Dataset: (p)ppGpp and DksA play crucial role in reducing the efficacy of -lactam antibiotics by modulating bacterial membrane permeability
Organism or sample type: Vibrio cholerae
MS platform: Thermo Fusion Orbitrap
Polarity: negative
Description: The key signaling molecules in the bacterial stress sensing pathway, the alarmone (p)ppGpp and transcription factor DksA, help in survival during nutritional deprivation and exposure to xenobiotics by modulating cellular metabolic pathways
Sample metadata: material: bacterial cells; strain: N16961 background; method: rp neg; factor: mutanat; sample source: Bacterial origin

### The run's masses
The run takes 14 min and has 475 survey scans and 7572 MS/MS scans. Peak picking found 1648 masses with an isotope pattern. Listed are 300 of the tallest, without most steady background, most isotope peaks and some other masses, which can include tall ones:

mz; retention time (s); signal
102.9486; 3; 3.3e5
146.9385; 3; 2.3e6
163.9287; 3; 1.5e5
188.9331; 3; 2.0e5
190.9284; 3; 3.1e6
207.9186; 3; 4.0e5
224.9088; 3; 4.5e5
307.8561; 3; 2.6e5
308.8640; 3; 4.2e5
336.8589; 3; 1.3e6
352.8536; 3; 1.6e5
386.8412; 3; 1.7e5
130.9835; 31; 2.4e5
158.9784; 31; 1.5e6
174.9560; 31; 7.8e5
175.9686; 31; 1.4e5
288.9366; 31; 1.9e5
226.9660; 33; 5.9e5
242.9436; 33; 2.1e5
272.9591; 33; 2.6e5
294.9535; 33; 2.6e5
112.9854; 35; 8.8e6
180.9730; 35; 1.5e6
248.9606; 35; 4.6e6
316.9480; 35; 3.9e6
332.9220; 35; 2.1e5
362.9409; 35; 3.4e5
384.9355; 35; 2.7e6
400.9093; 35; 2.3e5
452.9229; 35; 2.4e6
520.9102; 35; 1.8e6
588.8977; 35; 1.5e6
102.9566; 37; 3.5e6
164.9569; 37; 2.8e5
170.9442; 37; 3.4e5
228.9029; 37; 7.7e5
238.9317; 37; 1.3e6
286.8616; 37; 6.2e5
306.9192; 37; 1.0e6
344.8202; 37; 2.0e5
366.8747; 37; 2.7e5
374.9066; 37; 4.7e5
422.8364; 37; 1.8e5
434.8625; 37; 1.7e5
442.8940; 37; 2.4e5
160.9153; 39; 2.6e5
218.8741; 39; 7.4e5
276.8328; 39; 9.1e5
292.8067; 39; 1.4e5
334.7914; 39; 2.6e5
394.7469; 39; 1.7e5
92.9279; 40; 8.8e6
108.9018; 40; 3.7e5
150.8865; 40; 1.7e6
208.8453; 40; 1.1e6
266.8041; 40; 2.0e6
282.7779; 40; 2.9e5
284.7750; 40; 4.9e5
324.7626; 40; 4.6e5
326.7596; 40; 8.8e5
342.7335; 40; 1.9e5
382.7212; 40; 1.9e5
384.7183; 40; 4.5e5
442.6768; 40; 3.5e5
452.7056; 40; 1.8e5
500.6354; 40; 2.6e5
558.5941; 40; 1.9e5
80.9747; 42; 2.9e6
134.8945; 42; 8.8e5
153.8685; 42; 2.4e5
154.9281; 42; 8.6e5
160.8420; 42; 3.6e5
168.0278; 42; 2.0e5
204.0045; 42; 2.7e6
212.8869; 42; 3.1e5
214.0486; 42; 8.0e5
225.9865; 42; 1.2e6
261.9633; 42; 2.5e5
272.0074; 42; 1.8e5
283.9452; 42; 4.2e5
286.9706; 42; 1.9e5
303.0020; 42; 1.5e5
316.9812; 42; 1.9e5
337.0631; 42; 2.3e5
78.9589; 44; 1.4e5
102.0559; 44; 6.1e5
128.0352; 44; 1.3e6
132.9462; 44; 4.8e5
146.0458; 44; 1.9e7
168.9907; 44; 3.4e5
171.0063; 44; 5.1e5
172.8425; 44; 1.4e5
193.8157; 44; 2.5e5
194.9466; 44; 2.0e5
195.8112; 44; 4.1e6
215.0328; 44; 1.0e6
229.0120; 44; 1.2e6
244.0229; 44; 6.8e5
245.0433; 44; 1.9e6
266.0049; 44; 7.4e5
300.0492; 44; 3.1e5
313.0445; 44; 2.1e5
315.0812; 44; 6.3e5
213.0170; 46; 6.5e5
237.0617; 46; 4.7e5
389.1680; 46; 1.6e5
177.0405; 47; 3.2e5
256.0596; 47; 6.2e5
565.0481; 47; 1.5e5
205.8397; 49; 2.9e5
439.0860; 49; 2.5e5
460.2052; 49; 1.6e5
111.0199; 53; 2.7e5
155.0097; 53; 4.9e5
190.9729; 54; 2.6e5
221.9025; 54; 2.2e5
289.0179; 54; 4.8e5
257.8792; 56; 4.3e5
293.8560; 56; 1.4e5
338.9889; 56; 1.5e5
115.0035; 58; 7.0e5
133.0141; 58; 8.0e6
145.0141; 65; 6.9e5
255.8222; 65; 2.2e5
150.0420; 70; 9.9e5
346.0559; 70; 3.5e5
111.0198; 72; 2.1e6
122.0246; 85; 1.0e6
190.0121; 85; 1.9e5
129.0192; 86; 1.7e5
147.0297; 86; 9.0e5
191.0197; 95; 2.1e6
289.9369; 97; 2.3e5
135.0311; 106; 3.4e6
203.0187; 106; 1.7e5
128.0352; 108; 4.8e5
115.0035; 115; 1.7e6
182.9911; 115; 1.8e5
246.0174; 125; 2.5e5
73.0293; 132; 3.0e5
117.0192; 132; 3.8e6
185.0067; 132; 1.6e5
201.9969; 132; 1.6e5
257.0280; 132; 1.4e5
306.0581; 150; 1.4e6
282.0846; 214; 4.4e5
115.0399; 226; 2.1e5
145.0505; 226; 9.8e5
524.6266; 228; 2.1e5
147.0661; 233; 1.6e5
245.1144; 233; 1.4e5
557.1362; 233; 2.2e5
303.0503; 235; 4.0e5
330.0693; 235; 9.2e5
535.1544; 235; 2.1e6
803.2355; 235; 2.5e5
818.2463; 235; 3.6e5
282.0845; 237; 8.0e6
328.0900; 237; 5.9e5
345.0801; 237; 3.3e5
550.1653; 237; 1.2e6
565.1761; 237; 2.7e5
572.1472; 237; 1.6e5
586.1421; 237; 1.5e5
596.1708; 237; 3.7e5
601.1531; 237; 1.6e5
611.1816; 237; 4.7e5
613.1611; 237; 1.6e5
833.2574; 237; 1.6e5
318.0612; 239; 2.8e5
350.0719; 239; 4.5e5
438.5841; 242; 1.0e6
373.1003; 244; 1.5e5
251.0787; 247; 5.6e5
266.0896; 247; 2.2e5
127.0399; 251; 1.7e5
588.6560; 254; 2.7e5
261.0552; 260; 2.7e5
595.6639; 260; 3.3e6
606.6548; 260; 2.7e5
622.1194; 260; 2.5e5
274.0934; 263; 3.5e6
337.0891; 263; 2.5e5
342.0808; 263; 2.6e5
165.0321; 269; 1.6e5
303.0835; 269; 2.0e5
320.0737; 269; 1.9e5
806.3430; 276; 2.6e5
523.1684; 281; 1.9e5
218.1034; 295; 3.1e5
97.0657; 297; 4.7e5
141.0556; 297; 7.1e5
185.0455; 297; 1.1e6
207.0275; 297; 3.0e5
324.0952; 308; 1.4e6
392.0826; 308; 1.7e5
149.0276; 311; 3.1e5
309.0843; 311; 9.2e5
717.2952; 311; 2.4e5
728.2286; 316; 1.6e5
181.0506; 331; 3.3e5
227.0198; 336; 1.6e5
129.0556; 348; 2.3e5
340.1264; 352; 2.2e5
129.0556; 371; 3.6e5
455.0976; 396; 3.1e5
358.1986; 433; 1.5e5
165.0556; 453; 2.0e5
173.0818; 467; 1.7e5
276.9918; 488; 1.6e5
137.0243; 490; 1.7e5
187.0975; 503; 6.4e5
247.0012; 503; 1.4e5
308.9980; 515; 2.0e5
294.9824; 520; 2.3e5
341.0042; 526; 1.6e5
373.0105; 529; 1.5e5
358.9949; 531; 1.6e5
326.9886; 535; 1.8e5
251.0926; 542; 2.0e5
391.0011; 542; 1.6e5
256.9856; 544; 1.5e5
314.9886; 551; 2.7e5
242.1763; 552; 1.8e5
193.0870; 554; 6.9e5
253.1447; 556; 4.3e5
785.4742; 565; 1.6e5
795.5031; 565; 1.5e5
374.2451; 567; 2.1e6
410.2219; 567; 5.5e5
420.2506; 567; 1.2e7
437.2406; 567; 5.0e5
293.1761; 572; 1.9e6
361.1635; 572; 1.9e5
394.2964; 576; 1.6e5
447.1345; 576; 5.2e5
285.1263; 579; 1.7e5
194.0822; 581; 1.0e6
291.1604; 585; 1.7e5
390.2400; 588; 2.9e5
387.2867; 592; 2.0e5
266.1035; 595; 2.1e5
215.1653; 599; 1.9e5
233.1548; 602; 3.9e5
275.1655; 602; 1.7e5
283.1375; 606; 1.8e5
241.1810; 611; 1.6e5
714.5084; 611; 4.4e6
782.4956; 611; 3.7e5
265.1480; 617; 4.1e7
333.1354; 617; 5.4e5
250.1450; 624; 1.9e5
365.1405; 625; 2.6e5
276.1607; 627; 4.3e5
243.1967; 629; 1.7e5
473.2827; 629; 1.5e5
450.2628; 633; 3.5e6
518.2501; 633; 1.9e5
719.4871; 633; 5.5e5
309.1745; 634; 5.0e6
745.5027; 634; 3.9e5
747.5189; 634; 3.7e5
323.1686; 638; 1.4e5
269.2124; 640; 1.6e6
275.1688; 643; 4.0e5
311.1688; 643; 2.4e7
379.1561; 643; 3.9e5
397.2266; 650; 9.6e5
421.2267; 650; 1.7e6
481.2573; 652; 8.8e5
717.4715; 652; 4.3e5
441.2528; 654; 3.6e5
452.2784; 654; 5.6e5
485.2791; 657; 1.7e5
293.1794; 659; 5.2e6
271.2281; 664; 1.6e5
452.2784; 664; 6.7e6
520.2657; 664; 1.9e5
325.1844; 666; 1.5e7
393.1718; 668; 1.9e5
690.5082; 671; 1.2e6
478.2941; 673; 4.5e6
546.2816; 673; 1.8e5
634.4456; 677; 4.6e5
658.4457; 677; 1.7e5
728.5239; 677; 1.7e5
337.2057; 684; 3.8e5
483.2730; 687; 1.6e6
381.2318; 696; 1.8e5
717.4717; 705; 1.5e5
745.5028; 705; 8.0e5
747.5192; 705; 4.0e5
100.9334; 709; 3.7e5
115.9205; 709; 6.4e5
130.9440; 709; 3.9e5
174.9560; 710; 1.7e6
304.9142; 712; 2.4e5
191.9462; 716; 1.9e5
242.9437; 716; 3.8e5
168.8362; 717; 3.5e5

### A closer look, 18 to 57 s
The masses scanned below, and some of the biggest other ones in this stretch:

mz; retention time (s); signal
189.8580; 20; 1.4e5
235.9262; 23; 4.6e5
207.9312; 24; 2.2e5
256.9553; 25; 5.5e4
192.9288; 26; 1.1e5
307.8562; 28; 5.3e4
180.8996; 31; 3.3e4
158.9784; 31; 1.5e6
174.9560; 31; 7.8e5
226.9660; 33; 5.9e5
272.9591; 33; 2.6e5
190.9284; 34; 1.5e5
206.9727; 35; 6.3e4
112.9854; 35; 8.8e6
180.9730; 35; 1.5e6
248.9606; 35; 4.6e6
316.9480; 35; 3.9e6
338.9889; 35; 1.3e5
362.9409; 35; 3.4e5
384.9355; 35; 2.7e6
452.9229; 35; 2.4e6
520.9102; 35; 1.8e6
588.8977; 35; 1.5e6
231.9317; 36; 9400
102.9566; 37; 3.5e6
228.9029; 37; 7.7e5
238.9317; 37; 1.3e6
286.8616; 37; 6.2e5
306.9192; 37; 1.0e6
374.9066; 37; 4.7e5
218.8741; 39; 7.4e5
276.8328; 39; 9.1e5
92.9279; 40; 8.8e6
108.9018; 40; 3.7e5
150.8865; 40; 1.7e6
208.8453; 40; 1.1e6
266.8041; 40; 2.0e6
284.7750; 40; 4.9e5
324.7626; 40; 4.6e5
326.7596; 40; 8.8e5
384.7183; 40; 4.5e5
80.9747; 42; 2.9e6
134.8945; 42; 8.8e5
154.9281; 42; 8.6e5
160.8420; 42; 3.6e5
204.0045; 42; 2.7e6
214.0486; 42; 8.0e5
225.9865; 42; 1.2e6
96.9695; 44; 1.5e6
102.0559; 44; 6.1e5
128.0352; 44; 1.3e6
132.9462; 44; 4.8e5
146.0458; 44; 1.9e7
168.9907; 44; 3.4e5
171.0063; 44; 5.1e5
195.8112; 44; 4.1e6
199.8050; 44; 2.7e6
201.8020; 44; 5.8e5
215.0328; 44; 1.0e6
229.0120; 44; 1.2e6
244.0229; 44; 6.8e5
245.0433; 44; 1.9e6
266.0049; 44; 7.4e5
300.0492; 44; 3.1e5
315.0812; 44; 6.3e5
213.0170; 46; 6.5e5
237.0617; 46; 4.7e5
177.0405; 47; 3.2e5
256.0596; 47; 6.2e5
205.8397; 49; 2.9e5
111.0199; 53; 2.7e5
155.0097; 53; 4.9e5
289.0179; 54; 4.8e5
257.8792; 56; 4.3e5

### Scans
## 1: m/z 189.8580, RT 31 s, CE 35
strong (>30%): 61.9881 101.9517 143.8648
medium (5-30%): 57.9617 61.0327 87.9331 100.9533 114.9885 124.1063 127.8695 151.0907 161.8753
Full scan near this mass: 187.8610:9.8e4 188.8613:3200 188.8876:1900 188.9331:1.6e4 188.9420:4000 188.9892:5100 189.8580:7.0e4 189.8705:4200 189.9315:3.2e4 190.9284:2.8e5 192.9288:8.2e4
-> Likely inorganic or metal-containing ion.

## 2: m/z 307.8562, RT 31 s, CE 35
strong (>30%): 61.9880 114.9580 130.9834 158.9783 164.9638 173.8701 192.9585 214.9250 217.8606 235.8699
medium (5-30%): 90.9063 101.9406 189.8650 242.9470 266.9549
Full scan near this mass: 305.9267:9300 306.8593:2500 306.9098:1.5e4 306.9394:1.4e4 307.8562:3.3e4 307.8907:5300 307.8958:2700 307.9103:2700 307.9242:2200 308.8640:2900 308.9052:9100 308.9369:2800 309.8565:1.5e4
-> Likely inorganic or metal-containing ion.

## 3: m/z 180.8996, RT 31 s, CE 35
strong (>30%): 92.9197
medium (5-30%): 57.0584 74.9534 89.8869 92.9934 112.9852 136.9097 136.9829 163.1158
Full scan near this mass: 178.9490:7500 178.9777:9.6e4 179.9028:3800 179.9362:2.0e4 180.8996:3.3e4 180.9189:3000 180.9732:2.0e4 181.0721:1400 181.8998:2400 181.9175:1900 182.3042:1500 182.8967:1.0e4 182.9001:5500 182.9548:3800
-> Likely inorganic or metal-containing ion.

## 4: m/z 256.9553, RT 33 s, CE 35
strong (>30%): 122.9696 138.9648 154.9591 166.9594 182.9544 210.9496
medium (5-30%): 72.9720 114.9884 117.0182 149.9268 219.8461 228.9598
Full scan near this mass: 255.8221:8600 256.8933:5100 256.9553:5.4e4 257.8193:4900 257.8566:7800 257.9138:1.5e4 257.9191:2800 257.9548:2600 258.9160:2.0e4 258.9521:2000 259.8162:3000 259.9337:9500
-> Likely inorganic or metal-containing ion.

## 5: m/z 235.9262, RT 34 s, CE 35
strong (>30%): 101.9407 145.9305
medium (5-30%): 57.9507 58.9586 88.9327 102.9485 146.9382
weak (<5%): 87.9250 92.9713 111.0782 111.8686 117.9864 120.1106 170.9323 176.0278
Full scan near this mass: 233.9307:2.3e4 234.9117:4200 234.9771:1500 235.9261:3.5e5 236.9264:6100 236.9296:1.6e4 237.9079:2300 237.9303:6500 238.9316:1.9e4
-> Likely inorganic or metal-containing ion.

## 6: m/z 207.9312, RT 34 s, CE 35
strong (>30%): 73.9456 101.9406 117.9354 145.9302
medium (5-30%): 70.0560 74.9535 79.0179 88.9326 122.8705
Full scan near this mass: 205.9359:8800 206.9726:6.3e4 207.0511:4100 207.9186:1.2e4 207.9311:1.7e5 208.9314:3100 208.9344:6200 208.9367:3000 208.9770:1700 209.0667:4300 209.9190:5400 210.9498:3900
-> Likely inorganic or metal-containing ion.

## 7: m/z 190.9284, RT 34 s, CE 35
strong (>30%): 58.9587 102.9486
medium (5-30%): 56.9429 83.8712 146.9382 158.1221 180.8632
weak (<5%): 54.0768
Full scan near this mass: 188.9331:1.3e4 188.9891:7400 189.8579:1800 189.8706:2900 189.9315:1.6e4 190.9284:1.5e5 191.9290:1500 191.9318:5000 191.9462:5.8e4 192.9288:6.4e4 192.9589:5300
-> Likely inorganic or metal-containing ion.

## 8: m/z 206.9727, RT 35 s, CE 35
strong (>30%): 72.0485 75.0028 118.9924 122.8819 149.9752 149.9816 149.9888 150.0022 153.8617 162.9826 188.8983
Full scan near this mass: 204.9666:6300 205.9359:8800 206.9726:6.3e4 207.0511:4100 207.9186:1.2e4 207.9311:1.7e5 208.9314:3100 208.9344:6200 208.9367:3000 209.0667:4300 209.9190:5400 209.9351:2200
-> Likely inorganic or metal-containing ion. A better scan would help confirm this.

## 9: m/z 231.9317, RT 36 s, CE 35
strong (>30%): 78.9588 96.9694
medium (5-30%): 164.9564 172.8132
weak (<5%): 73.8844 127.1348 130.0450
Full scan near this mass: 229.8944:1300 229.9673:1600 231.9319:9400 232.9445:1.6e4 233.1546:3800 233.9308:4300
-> Likely inorganic or metal-containing ion. A better scan would help confirm this.

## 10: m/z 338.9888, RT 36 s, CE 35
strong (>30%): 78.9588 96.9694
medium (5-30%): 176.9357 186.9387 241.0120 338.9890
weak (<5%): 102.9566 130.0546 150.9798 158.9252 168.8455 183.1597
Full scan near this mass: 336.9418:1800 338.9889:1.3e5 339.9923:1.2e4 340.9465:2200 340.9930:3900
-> Ion C6H13O12P2-, likely [M-H]- of C6H14O12P2; structure open.
Fragment ions:
78.9588 O3P-
96.9694 H2O4P-
241.0120 C6H10O8P- (H3PO4 lost)
338.9890 precursor

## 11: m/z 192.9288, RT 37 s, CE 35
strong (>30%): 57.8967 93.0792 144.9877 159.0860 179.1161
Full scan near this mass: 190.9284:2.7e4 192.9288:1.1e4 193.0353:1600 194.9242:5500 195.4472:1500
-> Likely inorganic or metal-containing ion. A better scan would help confirm this.

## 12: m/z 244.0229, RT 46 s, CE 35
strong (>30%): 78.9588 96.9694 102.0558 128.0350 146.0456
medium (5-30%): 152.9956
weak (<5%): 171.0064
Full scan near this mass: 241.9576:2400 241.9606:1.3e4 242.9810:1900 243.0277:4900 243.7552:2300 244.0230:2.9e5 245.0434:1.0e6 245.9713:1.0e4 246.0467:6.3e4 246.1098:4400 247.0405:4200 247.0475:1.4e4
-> Ion formula probably C5H11NO8P-. Class: Carboxylic acids and derivatives.
Fragment ions:
78.9588 O3P-
96.9694 H2O4P-
102.0558 C4H8NO2-
128.0350 C5H6NO3-
146.0456 C5H8NO4- (H3PO4 lost)
152.9956 C3H6O5P- (C2H5NO3 lost)

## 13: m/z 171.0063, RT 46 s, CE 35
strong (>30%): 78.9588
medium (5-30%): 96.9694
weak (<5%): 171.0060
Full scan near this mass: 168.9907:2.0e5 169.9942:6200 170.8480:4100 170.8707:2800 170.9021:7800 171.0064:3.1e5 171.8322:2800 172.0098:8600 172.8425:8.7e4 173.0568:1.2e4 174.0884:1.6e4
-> Ion C3H8O6P-, likely [M-H]- of C3H9O6P; structure open.
Fragment ions:
78.9588 O3P- (C3H8O3 lost)
96.9694 H2O4P- (C3H6O2 lost)
171.0060 precursor

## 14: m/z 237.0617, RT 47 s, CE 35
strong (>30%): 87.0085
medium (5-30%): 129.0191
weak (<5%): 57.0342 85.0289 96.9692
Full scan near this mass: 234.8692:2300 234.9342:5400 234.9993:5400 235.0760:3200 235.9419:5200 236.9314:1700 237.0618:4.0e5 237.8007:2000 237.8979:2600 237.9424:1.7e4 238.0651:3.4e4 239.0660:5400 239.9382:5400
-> The ion is C8H13O8-.
Fragment ions:
57.0342 C3H5O-
87.0085 C3H3O3-
129.0191 C5H5O4-

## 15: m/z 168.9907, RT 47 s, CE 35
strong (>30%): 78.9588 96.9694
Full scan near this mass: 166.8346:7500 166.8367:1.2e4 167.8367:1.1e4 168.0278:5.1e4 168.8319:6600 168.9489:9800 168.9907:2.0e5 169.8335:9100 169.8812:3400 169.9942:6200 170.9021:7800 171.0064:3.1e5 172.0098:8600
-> Ion C3H6O6P-, likely [M-H]- of C3H7O6P; structure open.
Candidates for C3H7O6P [M-H]-, with the chance of each:
0.36 Glyceraldehyde 3-phosphate, O=CC(O)COP(=O)(O)O
0.64 other
Fragment ions:
78.9588 O3P- (C3H6O3 lost)
96.9694 H2O4P- (C3H4O2 lost)

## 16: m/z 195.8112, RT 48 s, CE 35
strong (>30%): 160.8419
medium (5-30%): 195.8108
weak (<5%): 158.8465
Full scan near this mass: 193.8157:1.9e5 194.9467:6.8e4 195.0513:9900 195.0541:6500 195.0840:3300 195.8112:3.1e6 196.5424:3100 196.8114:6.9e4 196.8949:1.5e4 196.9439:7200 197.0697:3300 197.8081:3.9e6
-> Likely inorganic or metal-containing ion.

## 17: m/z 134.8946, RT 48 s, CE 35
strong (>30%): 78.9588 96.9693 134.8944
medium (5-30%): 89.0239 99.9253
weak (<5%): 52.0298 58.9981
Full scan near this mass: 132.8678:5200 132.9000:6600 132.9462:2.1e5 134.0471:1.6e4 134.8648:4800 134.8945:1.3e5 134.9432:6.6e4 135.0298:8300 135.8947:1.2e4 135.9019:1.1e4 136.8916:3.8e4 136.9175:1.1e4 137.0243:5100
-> Likely inorganic or metal-containing ion.

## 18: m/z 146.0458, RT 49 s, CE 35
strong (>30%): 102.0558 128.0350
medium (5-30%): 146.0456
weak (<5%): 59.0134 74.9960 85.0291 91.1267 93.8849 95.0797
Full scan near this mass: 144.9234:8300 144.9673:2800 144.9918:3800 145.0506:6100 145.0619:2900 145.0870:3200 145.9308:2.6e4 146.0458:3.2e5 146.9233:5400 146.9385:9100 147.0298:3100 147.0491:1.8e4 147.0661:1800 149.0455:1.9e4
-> The ion is C5H8NO4-.
Fragment ions:
102.0558 C4H8NO2- (CO2 lost)
128.0350 C5H6NO3- (H2O lost)
146.0456 precursor

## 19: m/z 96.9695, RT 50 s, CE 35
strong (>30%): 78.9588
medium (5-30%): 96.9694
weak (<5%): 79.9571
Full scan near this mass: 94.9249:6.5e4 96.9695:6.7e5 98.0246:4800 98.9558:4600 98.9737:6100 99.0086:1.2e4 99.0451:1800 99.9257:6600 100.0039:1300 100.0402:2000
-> The ion is H2O4P-. Possibly formed in the source.
Fragment ions:
78.9588 O3P- (H2O lost)
96.9694 precursor

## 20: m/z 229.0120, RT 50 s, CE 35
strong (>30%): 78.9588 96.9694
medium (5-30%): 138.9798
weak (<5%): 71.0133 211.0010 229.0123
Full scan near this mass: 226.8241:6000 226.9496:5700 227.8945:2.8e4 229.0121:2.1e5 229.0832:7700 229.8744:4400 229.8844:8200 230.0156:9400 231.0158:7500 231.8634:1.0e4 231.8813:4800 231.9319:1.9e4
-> Tentatively Ribose-5-phosphate, O=CC(O)C(O)C(O)COP(=O)(O)O (C5H11O8P, [M-H]-).
Candidates for C5H11O8P [M-H]-, with the chance of each:
0.59 Ribose-5-phosphate, O=CC(O)C(O)C(O)COP(=O)(O)O
0.08 Ribose 5-phosphate, O=P(O)(O)OCC1OC(O)C(O)C1O
0.33 other
Fragment ions:
78.9588 O3P-
96.9694 H2O4P-
138.9798 C2H4O5P- (C3H6O3 lost)
211.0010 C5H8O7P- (H2O lost)
229.0123 precursor

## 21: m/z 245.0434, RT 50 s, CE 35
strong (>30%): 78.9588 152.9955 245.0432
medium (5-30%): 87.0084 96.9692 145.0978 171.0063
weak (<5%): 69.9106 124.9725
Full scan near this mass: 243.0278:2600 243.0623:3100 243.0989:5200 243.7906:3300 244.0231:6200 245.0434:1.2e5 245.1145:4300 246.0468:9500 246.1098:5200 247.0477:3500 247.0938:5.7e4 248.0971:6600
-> The ion is C6H14O8P-.
Fragment ions:
78.9588 O3P-
87.0084 C3H3O3-
96.9692 H2O4P-
152.9955 C3H6O5P- (C3H8O3 lost)
171.0063 C3H8O6P- (C3H6O2 lost)
245.0432 precursor

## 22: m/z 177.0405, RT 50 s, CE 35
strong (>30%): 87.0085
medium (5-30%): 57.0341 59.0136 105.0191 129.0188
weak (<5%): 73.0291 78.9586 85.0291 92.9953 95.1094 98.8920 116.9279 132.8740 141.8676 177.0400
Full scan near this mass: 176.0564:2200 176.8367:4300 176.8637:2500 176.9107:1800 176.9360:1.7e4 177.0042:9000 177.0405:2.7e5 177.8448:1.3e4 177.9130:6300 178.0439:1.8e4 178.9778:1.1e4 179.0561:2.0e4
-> Appears at about the same time as scan 14, and together they fit one molecule, C6H10O6, as [M+CH3COO]- there and [M-H]- here. Level 2: 2-keto-3-deoxy-d-gluconic acid | C6H10O6 | [M-H]- | O=C(O)C(=O)CC(O)C(O)CO.
Fragment ions:
57.0341 C3H5O-
59.0136 C2H3O2- acetate or sugar cross-ring ion
73.0291 C3H5O2-
85.0291 C4H5O2- (C2H4O4 lost)
87.0085 C3H3O3- (C3H6O3 lost)
129.0188 C5H5O4- (CH4O2 lost)
177.0400 precursor

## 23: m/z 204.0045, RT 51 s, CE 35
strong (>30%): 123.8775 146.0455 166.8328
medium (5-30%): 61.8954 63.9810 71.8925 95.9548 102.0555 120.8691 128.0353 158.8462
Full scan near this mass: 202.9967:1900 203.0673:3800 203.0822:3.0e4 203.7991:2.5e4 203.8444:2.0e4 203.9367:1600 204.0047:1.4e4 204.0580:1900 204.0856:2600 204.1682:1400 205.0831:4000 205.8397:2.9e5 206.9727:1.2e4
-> Likely inorganic or metal-containing ion. The spectrum may be mixed.

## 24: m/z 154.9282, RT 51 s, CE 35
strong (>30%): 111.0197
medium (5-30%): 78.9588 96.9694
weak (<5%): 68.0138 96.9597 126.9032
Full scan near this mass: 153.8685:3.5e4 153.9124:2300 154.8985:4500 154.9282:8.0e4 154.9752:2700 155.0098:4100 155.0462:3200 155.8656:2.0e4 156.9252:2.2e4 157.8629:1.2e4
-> Likely inorganic or metal-containing ion. A better scan would help confirm this.

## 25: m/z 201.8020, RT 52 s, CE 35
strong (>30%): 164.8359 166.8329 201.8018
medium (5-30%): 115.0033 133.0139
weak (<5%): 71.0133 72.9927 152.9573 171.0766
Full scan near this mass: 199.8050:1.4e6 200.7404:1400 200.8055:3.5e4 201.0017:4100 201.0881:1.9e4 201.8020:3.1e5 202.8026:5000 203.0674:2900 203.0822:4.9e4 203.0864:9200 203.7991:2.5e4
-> Likely inorganic or metal-containing ion.

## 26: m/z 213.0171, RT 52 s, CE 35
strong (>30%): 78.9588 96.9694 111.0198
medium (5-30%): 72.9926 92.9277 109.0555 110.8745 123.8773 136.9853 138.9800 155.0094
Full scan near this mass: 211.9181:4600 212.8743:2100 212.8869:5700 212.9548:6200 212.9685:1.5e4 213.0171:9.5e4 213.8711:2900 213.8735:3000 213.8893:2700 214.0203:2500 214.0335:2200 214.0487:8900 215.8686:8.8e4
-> Elutes with scan 22, and together they fit one molecule, C6H10O6, as [M-H]- there and [M+Cl]- here. Going by this scan only: The ion is C5H10O7P-.
Fragment ions:
72.9926 C2HO3-
78.9588 O3P-
96.9694 H2O4P-
138.9800 C2H4O5P- (C3H6O2 lost)

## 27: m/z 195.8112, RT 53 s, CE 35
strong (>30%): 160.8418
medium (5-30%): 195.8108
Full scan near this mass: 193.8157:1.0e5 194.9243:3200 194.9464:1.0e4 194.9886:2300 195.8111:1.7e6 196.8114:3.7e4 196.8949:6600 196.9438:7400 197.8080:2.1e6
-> Likely inorganic or metal-containing ion.

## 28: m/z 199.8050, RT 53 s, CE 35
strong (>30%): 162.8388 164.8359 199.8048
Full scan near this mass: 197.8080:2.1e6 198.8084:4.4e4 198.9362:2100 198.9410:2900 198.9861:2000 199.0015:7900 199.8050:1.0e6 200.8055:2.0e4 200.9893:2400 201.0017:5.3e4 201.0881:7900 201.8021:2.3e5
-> Likely inorganic or metal-containing ion.

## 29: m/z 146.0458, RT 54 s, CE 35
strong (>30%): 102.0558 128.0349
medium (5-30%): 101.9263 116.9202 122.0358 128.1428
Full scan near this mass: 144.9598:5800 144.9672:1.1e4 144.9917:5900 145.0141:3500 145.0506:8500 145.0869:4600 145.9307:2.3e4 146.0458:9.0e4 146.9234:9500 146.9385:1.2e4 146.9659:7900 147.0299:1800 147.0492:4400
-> glutamic acid, NC(CCC(=O)O)C(=O)O; C5H9NO4, [M-H]-. No standard was run.
Candidates for C5H9NO4 [M-H]-, with the chance of each:
0.91 glutamic acid, NC(CCC(=O)O)C(=O)O
0.09 other
Fragment ions:
102.0558 C4H8NO2- (CO2 lost)
128.0349 C5H6NO3- (H2O lost)

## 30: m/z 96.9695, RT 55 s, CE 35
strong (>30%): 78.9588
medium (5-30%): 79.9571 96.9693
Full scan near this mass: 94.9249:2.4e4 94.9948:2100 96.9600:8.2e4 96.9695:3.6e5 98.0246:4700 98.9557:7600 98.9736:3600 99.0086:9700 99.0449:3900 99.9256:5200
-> Appears at about the same time as scan 20, which has this ion among its fragments, so it may be a piece broken off in the ion source. From this scan alone: The ion is H2O4P-. Possibly formed in the source.
Fragment ions:
78.9588 O3P- (H2O lost)
96.9693 precursor

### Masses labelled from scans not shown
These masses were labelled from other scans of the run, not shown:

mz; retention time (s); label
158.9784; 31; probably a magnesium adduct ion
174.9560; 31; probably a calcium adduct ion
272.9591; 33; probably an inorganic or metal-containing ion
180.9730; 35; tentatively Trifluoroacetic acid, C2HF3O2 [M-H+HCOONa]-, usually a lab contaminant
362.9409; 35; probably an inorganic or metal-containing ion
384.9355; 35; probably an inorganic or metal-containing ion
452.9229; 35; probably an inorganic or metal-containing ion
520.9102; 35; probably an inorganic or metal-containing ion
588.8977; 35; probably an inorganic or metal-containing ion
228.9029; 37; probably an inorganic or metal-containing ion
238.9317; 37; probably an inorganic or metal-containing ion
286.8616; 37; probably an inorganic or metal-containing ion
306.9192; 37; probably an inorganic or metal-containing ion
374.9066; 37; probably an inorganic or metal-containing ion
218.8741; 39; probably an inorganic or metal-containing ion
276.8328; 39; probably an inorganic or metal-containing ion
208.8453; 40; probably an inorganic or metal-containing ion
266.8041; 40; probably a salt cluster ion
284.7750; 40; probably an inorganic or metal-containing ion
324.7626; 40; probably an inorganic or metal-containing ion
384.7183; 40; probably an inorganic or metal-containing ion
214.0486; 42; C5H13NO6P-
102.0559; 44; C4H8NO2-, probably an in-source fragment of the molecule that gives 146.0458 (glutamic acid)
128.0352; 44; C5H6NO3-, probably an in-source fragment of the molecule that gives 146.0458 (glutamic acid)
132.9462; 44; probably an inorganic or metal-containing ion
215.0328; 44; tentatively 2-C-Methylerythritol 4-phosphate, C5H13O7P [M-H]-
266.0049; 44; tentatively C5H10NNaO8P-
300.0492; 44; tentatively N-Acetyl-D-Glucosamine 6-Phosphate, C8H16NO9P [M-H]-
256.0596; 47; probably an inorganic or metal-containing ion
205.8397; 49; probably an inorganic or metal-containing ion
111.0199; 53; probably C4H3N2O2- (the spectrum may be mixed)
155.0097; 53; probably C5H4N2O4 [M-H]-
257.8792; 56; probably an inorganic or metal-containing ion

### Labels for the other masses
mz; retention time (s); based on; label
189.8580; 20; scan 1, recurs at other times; probably an inorganic or metal-containing ion (perhaps background, or a peak's tail)
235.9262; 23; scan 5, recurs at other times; probably an inorganic or metal-containing ion (perhaps background, or a peak's tail)
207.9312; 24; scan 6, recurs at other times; probably an inorganic or metal-containing ion (perhaps background, or a peak's tail)
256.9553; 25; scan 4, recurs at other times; probably an inorganic or metal-containing ion (perhaps background, or a peak's tail)
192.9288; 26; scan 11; probably an inorganic or metal-containing ion
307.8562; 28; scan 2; probably an inorganic or metal-containing ion
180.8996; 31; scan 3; probably an inorganic or metal-containing ion
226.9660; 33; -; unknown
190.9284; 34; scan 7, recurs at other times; probably an inorganic or metal-containing ion (perhaps background, or a peak's tail)
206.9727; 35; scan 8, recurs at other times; probably an inorganic or metal-containing ion (perhaps background, or a peak's tail)
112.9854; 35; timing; probably [M-H]- of the molecule that gives 180.9730 (tentatively Trifluoroacetic acid), usually a lab contaminant
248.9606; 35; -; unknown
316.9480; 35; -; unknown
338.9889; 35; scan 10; probably C6H14O12P2 [M-H]-
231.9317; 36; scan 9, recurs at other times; probably an inorganic or metal-containing ion (perhaps background, or a peak's tail)
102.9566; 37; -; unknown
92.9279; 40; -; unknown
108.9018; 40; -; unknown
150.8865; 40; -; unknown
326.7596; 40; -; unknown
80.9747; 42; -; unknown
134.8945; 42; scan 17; probably an inorganic or metal-containing ion
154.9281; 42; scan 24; probably an inorganic or metal-containing ion
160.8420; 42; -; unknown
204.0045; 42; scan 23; probably an inorganic or metal-containing ion
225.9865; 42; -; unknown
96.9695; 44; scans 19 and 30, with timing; H2O4P-, probably an in-source fragment of the molecule that gives 229.0120 (tentatively Ribose-5-phosphate)
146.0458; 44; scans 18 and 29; glutamic acid, C5H9NO4 [M-H]-
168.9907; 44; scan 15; probably C3H7O6P [M-H]-
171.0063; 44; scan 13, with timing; C3H8O6P-, probably an in-source fragment of the molecule that gives 245.0433 (C6H14O8P-)
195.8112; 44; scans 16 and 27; probably an inorganic or metal-containing ion
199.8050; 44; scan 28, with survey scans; probably an isotope peak of 197.8081
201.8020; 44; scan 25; probably an inorganic or metal-containing ion
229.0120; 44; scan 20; tentatively Ribose-5-phosphate, C5H11O8P [M-H]-
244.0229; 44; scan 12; tentatively C5H11NO8P-
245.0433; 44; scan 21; C6H14O8P-
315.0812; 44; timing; probably [2M+Na-2H]- of the molecule that gives 146.0458 (glutamic acid)
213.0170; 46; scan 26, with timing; C5H10O7P-, though it may just be [M+Cl]- of the molecule that gives 177.0405 (putatively 2-keto-3-deoxy-d-gluconic acid)
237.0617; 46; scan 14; C8H13O8-, which with 177.0405 fits [M+CH3COO]- of C6H10O6
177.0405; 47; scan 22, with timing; probably [M-H]- of the molecule that gives 237.0617 (C6H10O6)
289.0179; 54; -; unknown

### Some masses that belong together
- At 35 s, 2 masses probably come from one molecule, tentatively Trifluoroacetic acid (C2HF3O2), usually a lab contaminant: 180.9730 [M-H+HCOONa]- and 112.9854 [M-H]-.
- At 44 s, 4 masses probably come from one molecule, glutamic acid (C5H9NO4): 146.0458 [M-H]-, 315.0812 [2M+Na-2H]-, 102.0559 fragment and 128.0352 fragment.
- At 44 s, 2 masses probably come from one molecule, tentatively Ribose-5-phosphate (C5H11O8P): 229.0120 [M-H]- and 96.9695 fragment.
- At 46 s, 2 masses probably come from one molecule, C6H10O6: 237.0617 [M+CH3COO]- and 177.0405 [M-H]-.